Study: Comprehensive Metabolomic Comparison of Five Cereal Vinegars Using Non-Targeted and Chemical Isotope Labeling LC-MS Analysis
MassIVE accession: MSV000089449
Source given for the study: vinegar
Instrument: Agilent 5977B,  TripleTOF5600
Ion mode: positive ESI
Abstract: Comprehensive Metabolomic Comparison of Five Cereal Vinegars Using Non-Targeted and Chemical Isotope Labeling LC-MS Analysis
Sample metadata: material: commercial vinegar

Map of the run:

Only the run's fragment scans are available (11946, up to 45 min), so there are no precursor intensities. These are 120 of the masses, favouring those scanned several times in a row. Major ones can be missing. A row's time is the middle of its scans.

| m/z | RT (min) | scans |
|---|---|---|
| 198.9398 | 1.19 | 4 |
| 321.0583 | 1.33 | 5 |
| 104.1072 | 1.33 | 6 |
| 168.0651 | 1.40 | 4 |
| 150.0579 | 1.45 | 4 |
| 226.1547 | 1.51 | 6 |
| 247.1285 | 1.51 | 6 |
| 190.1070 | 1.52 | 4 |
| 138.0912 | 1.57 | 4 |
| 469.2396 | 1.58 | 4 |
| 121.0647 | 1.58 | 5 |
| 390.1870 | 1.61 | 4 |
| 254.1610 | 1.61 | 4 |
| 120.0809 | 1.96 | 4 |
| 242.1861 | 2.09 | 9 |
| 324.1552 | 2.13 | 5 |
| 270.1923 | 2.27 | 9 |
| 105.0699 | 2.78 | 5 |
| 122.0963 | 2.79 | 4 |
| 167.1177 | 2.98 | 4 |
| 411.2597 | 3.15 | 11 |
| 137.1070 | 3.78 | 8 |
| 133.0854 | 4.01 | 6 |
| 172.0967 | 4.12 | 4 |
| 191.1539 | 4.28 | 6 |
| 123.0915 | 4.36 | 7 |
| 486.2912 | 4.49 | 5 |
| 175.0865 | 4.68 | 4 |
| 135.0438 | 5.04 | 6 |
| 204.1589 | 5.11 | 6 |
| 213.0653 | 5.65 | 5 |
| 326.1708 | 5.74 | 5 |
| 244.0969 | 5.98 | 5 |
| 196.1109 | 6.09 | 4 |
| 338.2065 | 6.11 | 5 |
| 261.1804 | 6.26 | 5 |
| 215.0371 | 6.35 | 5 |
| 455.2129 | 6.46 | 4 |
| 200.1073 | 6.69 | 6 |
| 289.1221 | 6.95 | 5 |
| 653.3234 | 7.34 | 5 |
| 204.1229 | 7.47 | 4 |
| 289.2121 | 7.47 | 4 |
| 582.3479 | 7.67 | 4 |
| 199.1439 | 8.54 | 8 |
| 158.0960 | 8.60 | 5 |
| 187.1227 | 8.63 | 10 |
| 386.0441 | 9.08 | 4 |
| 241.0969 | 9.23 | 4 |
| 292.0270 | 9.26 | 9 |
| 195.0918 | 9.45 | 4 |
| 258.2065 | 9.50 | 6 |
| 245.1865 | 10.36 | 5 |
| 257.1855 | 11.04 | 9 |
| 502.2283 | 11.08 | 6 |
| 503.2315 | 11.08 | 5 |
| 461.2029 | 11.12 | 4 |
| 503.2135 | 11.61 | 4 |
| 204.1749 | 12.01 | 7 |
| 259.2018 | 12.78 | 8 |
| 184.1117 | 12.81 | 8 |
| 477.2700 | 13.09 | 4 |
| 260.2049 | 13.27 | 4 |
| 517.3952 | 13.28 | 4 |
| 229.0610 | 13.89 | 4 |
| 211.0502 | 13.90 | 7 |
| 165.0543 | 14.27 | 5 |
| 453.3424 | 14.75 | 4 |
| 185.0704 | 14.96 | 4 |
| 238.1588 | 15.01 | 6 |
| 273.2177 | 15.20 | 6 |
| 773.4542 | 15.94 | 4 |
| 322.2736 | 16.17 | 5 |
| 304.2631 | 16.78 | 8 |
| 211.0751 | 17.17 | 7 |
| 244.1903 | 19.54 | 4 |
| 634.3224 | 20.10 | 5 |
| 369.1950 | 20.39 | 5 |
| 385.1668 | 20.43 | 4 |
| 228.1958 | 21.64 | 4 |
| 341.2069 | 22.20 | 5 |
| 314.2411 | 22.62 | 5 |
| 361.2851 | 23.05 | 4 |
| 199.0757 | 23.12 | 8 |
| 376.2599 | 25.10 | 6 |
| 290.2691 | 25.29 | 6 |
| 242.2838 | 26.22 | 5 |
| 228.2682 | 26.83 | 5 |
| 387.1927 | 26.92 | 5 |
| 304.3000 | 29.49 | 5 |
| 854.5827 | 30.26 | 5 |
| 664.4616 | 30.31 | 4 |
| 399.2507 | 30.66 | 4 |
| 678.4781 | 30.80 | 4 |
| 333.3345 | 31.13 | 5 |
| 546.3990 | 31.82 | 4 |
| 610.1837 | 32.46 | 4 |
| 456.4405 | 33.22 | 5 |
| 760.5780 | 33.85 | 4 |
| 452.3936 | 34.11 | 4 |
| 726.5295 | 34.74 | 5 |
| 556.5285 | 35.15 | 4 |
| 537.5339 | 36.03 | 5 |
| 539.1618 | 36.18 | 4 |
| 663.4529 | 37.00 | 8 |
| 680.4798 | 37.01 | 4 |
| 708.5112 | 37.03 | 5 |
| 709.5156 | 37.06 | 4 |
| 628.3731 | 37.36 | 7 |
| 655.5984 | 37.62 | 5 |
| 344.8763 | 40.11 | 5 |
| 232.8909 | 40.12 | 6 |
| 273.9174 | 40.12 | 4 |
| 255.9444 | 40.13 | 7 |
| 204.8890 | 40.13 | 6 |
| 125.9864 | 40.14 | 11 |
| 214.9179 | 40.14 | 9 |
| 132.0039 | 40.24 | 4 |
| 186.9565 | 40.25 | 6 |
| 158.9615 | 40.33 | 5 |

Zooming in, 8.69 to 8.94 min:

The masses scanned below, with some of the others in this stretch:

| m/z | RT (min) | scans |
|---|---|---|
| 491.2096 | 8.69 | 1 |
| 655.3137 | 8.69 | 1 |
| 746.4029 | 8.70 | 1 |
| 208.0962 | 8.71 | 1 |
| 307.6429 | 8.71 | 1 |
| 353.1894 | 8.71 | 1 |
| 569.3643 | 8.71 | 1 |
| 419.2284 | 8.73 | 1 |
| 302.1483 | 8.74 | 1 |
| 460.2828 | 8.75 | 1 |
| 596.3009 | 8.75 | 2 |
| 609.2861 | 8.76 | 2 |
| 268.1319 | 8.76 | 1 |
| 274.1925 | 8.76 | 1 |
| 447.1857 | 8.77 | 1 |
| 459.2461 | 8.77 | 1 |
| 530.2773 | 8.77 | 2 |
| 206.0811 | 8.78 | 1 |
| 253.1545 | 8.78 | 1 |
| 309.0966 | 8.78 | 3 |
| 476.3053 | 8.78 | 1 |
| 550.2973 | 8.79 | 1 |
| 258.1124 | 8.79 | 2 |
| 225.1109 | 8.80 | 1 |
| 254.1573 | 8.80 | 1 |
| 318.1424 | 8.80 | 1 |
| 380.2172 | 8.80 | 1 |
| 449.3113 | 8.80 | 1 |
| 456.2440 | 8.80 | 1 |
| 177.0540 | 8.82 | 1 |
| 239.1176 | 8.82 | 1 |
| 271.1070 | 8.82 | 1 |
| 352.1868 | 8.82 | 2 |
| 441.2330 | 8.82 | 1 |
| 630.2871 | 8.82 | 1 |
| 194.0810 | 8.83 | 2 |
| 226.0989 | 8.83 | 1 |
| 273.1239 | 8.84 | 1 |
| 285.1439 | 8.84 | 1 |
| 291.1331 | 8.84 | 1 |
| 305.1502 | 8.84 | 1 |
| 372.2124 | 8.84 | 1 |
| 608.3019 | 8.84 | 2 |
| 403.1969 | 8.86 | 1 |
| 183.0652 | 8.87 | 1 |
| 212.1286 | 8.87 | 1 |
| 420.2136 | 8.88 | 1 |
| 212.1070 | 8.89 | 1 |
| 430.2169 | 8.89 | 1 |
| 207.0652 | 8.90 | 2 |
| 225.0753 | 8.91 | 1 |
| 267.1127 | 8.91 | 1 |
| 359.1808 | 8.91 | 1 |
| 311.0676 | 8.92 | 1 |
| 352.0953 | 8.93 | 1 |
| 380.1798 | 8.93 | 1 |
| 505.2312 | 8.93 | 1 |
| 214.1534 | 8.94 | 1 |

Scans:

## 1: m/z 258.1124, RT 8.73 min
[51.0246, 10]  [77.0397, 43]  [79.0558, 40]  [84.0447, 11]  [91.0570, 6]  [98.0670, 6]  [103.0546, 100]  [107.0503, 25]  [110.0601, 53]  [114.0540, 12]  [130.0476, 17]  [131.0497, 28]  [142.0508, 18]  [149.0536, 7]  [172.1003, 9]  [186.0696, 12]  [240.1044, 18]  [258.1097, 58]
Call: Fragments with one fitting formula: 142.0508 C6H8NO3+, 107.0503 C7H7O+, 103.0546 C8H7+, 84.0447 C4H6NO+, 77.0397 C6H5+.

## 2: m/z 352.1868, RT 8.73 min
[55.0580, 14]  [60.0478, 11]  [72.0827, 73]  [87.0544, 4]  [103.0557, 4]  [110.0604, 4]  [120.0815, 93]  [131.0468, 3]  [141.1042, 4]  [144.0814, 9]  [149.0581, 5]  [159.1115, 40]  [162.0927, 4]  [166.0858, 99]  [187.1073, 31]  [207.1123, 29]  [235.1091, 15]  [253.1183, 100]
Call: [M+H]+ of C17H25N3O5; probably Val-Ser-Phe, CC(C)C(N)C(=O)NC(CO)C(=O)NC(Cc1ccccc1)C(=O)O or a near isomer. Estimated probability 0.74. Class: Polypeptides.
Annotated peaks: m/z 120.0815 C8H10N+; m/z 144.0814 C10H10N+; m/z 162.0927 C10H12NO+; m/z 166.0858 C9H12NO2+; m/z 187.1073 C8H15N2O3+; m/z 207.1123 C11H15N2O2+; m/z 235.1091 C12H15N2O3+; m/z 253.1183 C12H17N2O4+ (C5H9NO lost)

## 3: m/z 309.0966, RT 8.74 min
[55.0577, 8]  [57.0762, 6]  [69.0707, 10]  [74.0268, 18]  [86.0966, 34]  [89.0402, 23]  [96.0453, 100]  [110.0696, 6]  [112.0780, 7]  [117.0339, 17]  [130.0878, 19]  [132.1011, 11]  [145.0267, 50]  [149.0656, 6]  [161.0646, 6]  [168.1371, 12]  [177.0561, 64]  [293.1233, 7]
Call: Precursor loses C5H8O4 to 177.0561. Fragments with one fitting formula: 96.0453 C5H6NO+, 86.0966 C5H12N+, 69.0707 C5H9+.

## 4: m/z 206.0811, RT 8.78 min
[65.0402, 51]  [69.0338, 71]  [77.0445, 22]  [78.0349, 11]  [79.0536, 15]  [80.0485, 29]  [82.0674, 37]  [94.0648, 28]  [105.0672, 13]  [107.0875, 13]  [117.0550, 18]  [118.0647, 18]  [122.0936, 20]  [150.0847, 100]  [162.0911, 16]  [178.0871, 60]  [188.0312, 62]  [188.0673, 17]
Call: C11H12NO3+; most likely C11H11NO3 as [M+H]+. No structure assigned. Much of the strong signal is not assigned to this ion.

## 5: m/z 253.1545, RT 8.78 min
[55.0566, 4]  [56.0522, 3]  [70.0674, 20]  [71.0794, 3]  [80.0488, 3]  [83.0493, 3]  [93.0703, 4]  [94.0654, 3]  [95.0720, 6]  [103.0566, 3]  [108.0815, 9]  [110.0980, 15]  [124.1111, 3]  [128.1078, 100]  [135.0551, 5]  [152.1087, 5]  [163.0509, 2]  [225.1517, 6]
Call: C13H21N2O3+; most likely C13H20N2O3 as [M+H]+. No structure assigned. Estimated probability 0.83. Class: Carboxylic acids and derivatives.
Annotated peaks: m/z 108.0815 C7H10N+; m/z 128.1078 C7H14NO+; m/z 135.0551 C7H7N2O+

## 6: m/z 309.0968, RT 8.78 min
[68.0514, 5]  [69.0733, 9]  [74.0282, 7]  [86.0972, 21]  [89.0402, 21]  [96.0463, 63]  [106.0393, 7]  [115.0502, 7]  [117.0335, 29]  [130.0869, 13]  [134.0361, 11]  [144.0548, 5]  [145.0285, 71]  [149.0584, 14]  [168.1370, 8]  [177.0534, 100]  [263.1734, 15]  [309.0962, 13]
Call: Fragments with one fitting formula: 115.0502 C4H7N2O2+, 86.0972 C5H12N+.

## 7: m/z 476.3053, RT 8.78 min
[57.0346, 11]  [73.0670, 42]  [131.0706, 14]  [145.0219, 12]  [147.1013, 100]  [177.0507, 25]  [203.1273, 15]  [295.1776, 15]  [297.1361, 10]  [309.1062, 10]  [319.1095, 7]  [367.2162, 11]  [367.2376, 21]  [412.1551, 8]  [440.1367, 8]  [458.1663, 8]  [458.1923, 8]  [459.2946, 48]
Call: Ion formula C20H46NO11+; adduct and structure open. This scan alone may not settle the call.

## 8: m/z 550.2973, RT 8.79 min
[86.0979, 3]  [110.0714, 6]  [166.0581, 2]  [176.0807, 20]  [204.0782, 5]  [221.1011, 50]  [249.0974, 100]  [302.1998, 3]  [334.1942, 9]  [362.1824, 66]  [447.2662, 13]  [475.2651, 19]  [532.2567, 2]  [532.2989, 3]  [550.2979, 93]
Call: C25H40N7O7+; most likely C25H39N7O7 as [M+H]+. No structure assigned. Estimated probability 0.97.
Annotated peaks: m/z 110.0714 C5H8N3+; m/z 204.0782 C10H10N3O2+; m/z 362.1824 C17H24N5O4+; m/z 475.2651 C23H35N6O5+ (C2H5NO2 lost); m/z 550.2979 C25H40N7O7+ (precursor)

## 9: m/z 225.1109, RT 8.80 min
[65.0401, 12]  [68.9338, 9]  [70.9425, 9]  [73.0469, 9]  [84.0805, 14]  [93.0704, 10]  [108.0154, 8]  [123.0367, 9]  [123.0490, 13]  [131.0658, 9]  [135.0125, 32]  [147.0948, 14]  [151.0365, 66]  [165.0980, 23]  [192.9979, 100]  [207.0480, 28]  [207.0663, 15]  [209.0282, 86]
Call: Fragments with one fitting formula: 93.0704 C7H9+, 84.0805 C5H10N+.

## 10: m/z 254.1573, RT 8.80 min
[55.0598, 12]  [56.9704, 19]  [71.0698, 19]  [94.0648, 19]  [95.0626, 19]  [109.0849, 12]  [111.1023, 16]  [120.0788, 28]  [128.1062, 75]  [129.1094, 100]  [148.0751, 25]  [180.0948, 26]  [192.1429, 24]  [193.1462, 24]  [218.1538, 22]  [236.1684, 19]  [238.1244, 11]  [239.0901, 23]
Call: Ion formula probably C13H21N2O3+. The selected precursor is its M+1 isotope peak.

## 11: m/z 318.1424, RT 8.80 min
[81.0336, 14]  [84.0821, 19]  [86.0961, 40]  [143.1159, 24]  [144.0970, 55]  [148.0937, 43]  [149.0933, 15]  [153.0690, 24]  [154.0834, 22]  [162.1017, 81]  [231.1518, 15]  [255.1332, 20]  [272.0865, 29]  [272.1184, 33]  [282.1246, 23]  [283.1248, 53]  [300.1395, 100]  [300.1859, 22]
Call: Fragments with one fitting formula: 86.0961 C5H12N+, 84.0821 C5H10N+.

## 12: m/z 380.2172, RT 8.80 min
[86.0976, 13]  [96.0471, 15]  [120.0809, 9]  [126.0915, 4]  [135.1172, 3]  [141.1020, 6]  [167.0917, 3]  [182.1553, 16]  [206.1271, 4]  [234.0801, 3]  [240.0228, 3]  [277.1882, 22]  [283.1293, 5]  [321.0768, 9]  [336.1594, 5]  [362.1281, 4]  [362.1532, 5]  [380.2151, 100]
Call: Fragments with one fitting formula: 135.1172 C10H15+, 120.0809 C8H10N+, 86.0976 C5H12N+.

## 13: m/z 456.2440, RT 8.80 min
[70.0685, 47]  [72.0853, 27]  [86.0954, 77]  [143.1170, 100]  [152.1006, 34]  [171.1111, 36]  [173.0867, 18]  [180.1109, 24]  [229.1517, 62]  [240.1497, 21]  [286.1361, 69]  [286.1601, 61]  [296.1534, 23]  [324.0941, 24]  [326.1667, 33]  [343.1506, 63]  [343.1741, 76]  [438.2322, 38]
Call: Ion formula probably C20H34N5O7+. The call may need more than this one scan. Estimated probability 0.66.
Annotated peaks: m/z 240.1497 C15H18N3+; m/z 286.1361 C7H20N5O7+; m/z 286.1601 C9H24N3O7+; m/z 296.1534 C18H20N2O2+•; m/z 324.0941 C14H16N2O7+•; m/z 326.1667 C10H24N5O7+; m/z 343.1506 C15H23N2O7+

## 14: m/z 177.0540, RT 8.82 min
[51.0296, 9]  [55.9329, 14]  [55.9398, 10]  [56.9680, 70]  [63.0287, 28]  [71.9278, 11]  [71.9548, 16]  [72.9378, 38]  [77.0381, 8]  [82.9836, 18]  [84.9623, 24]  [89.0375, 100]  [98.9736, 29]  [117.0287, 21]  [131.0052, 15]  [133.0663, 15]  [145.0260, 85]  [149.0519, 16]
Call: Ion formula probably C10H9O3+. Much of the strong signal is not assigned to this ion.

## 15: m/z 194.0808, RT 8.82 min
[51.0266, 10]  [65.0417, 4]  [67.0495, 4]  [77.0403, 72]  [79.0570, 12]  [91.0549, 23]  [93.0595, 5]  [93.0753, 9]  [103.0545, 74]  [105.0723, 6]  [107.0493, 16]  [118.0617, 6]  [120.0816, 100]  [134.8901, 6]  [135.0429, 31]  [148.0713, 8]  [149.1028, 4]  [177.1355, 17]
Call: Ion formula probably C10H12NO3+. The call may need more than this one scan. Estimated probability 0.78.
Structure candidates for C10H11NO3 [M+H]+, most likely first: N-Formyl-phenylalanine, O=CNC(Cc1ccccc1)C(=O)O: 47%; other: 53%
Annotated peaks: m/z 91.0549 C7H7+; m/z 103.0545 C8H7+ (C2H5NO3 lost); m/z 107.0493 C7H7O+ (C3H5NO2 lost); m/z 120.0816 C8H10N+ (C2H2O3 lost)

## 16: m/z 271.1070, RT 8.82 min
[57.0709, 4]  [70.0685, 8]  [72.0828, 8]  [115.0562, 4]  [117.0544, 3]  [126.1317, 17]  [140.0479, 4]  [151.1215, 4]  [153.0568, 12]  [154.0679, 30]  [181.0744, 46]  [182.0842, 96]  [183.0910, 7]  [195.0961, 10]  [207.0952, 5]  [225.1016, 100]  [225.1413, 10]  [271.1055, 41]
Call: C15H15N2O3+; most likely C15H14N2O3 as [M+H]+. No structure assigned. Estimated probability 0.94.
Structure candidates for C15H14N2O3 [M+H]+, most likely first: 5-[4-[acetyl(methyl)amino]phenyl]pyridine-2-carboxylic acid, CC(=O)N(C)c1ccc(-c2ccc(C(=O)O)nc2)cc1: 7%; Cc1cc(-c2cncnc2)c(O)c2c1CC(C)OC2=O: 4%; other: 89%
Annotated peaks: m/z 57.0709 C4H9+; m/z 153.0568 C11H7N+•; m/z 181.0744 C9H11NO3+•; m/z 182.0842 C12H10N2+•; m/z 183.0910 C12H11N2+ (C3H4O3 lost); m/z 225.1016 C14H13N2O+ (CH2O2 lost); m/z 271.1055 C15H15N2O3+ (precursor)

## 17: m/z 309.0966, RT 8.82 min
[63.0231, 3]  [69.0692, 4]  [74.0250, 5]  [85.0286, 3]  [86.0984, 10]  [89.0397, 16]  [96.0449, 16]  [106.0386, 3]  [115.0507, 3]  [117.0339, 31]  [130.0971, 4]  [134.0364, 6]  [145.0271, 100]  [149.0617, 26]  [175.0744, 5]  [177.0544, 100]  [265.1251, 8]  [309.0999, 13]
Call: C15H17O7+; most likely C15H16O7 as [M+H]+. No structure assigned. This scan alone may not settle the call. Estimated probability 0.82.
Annotated peaks: m/z 69.0692 C5H9+; m/z 89.0397 C7H5+; m/z 117.0339 C8H5O+; m/z 177.0544 C10H9O3+; m/z 309.0999 C15H17O7+ (precursor)

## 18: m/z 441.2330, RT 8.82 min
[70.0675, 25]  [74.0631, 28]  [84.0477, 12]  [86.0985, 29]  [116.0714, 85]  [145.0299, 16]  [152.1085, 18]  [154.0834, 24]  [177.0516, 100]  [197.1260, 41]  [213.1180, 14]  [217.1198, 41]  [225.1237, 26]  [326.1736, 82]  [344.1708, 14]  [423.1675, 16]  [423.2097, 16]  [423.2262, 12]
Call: Ion formula probably C20H33N4O7+. Estimated probability 0.57.
Annotated peaks: m/z 116.0714 C5H10NO2+; m/z 145.0299 C9H5O2+; m/z 152.1085 C9H14NO+; m/z 154.0834 C3H12N3O4+; m/z 177.0516 C5H9N2O5+; m/z 197.1260 C5H17N4O4+; m/z 217.1198 C9H17N2O4+; m/z 225.1237 C11H17N2O3+; m/z 344.1708 C16H26NO7+ (C4H7N3 lost); m/z 423.2262 C20H31N4O6+ (H2O lost)

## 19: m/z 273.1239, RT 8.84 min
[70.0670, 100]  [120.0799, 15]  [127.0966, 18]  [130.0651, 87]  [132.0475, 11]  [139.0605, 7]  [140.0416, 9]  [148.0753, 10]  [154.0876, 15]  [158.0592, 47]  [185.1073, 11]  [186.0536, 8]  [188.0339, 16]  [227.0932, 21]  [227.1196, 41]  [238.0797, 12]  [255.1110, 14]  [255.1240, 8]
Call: Ion formula probably C15H17N2O3+. Another ion of the same compound would help confirm this. Estimated probability 0.72.
Annotated peaks: m/z 120.0799 C8H10N+; m/z 130.0651 C9H8N+; m/z 148.0753 C9H10NO+; m/z 154.0876 C8H12NO2+; m/z 185.1073 C12H13N2+ (C3H4O3 lost); m/z 188.0339 C10H6NO3+ (C5H11N lost); m/z 227.0932 C14H13NO2+•; m/z 227.1196 C14H15N2O+ (CH2O2 lost)

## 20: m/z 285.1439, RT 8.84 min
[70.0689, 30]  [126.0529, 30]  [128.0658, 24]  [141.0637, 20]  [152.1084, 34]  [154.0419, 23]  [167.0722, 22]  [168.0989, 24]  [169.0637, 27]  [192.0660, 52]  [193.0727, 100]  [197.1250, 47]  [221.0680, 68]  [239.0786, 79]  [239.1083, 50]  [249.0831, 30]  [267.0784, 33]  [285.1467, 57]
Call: Ion formula probably C13H21N2O5+. Another ion of the same compound would help confirm this. Estimated probability 0.54.
Annotated peaks: m/z 152.1084 C9H14NO+; m/z 154.0419 C11H6O+•; m/z 167.0722 C12H9N+•; m/z 192.0660 C10H10NO3+; m/z 193.0727 C10H11NO3+•; m/z 221.0680 C11H11NO4+•; m/z 239.0786 C11H13NO5+•; m/z 285.1467 C13H21N2O5+ (precursor)

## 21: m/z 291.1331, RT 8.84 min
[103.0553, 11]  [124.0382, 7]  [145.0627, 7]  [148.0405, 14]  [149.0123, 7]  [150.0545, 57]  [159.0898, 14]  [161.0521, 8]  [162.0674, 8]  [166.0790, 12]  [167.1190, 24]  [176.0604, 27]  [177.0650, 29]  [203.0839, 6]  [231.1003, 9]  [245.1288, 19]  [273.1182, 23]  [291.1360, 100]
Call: C15H19N2O4+; most likely C15H18N2O4 as [M+H]+. No structure assigned. Estimated probability 0.83.
Annotated peaks: m/z 103.0553 C8H7+; m/z 148.0405 C8H6NO2+; m/z 150.0545 C8H8NO2+; m/z 162.0674 C10H10O2+•; m/z 166.0790 C13H10+•; m/z 167.1190 C9H15N2O+; m/z 245.1288 C14H17N2O2+ (CH2O2 lost); m/z 291.1360 C15H19N2O4+ (precursor)

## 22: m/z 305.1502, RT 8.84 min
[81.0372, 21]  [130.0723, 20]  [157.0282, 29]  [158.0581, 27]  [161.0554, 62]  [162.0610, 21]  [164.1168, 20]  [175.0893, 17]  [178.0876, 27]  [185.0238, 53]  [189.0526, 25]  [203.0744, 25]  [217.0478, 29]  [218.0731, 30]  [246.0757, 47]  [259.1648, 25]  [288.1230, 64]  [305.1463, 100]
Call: Ranked ion formulas (unconfirmed): C16H21N2O4+ 0.59. Under C16H21N2O4+: fragments: 288.1230 C16H18NO4+, 246.0757 C13H12NO4+, 178.0876 C10H12NO2+, 161.0554 C5H9N2O4+.

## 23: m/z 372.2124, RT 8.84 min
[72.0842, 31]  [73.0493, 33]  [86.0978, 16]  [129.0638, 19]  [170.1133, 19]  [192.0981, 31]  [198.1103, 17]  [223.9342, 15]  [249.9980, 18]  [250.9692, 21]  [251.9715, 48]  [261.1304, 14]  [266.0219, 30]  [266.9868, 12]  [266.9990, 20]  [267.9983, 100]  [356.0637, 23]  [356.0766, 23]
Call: Fragments with one fitting formula: 86.0978 C5H12N+.

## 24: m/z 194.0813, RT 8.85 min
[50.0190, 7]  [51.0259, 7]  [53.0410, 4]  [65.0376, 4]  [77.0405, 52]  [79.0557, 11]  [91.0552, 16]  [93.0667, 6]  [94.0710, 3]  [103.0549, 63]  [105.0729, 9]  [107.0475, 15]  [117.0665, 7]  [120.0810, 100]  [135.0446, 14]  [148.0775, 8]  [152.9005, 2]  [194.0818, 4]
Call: Ion formula probably C10H12NO3+. The call may need more than this one scan. Estimated probability 0.74.
Structure candidates for C10H11NO3 [M+H]+, most likely first: N-Formyl-phenylalanine, O=CNC(Cc1ccccc1)C(=O)O: 42%; other: 58%
Annotated peaks: m/z 65.0376 C5H5+; m/z 91.0552 C7H7+; m/z 103.0549 C8H7+ (C2H5NO3 lost); m/z 120.0810 C8H10N+ (C2H2O3 lost); m/z 135.0446 C8H7O2+ (C2H5NO lost); m/z 194.0818 C10H12NO3+ (precursor)

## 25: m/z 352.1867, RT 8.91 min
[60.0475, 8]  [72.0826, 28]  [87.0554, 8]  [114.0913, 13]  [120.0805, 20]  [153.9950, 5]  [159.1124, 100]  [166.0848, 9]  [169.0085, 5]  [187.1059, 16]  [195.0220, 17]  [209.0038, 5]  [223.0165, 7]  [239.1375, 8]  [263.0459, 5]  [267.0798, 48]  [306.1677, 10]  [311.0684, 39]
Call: C17H26N3O5+; most likely C17H25N3O5 as [M+H]+. No structure assigned.

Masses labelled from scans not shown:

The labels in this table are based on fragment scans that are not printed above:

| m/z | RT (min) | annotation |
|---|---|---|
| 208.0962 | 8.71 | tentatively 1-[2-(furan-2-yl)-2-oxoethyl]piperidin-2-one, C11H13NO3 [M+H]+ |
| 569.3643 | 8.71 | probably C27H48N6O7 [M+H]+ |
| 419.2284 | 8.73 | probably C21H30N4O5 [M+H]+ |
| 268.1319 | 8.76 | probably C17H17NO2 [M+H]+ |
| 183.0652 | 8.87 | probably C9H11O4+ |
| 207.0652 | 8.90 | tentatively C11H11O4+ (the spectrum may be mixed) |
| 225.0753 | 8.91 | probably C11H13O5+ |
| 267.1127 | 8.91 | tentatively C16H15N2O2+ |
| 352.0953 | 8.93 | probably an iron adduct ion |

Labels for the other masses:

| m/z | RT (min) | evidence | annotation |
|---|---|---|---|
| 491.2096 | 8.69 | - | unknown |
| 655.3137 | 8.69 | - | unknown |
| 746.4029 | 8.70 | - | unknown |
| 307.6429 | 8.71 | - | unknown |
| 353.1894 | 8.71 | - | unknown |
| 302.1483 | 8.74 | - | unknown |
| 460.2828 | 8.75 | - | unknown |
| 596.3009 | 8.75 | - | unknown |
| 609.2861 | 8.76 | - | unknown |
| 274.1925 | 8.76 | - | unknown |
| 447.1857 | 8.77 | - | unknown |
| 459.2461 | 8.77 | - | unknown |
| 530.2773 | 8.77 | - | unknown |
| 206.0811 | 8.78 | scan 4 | probably C11H11NO3 [M+H]+ (the spectrum may be mixed) |
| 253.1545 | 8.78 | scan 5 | probably C13H20N2O3 [M+H]+ |
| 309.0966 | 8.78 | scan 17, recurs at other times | probably C15H16O7 [M+H]+ (perhaps background, or a peak's tail) |
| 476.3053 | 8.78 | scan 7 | probably C20H46NO11+ |
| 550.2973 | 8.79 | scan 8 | probably C25H39N7O7 [M+H]+ |
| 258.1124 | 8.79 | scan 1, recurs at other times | unknown (perhaps background, or a peak's tail) |
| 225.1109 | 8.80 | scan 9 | unknown |
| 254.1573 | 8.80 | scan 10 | perhaps an isotope peak of C13H21N2O3+ |
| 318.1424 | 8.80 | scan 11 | unknown |
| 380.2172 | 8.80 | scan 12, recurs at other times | unknown (perhaps background, or a peak's tail) |
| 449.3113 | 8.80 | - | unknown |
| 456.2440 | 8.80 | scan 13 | tentatively C20H34N5O7+ |
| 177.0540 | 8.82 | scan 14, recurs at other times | tentatively C10H9O3+ (the spectrum may be mixed) (perhaps background, or a peak's tail) |
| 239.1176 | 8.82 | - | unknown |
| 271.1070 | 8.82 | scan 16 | probably C15H14N2O3 [M+H]+ |
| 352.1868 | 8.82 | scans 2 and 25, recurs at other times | likely Val-Ser-Phe or an isomer, C17H25N3O5 [M+H]+ (perhaps background, or a peak's tail) |
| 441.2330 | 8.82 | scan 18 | tentatively C20H33N4O7+ |
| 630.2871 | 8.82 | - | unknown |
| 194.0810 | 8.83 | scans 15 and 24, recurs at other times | tentatively C10H12NO3+ (perhaps background, or a peak's tail) |
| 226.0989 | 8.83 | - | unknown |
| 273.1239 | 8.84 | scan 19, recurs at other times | tentatively C15H17N2O3+ (perhaps background, or a peak's tail) |
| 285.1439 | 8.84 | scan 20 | tentatively C13H21N2O5+ |
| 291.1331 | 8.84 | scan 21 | probably C15H18N2O4 [M+H]+ |
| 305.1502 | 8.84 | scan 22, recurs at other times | unknown (perhaps background, or a peak's tail) |
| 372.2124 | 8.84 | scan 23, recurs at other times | unknown (perhaps background, or a peak's tail) |
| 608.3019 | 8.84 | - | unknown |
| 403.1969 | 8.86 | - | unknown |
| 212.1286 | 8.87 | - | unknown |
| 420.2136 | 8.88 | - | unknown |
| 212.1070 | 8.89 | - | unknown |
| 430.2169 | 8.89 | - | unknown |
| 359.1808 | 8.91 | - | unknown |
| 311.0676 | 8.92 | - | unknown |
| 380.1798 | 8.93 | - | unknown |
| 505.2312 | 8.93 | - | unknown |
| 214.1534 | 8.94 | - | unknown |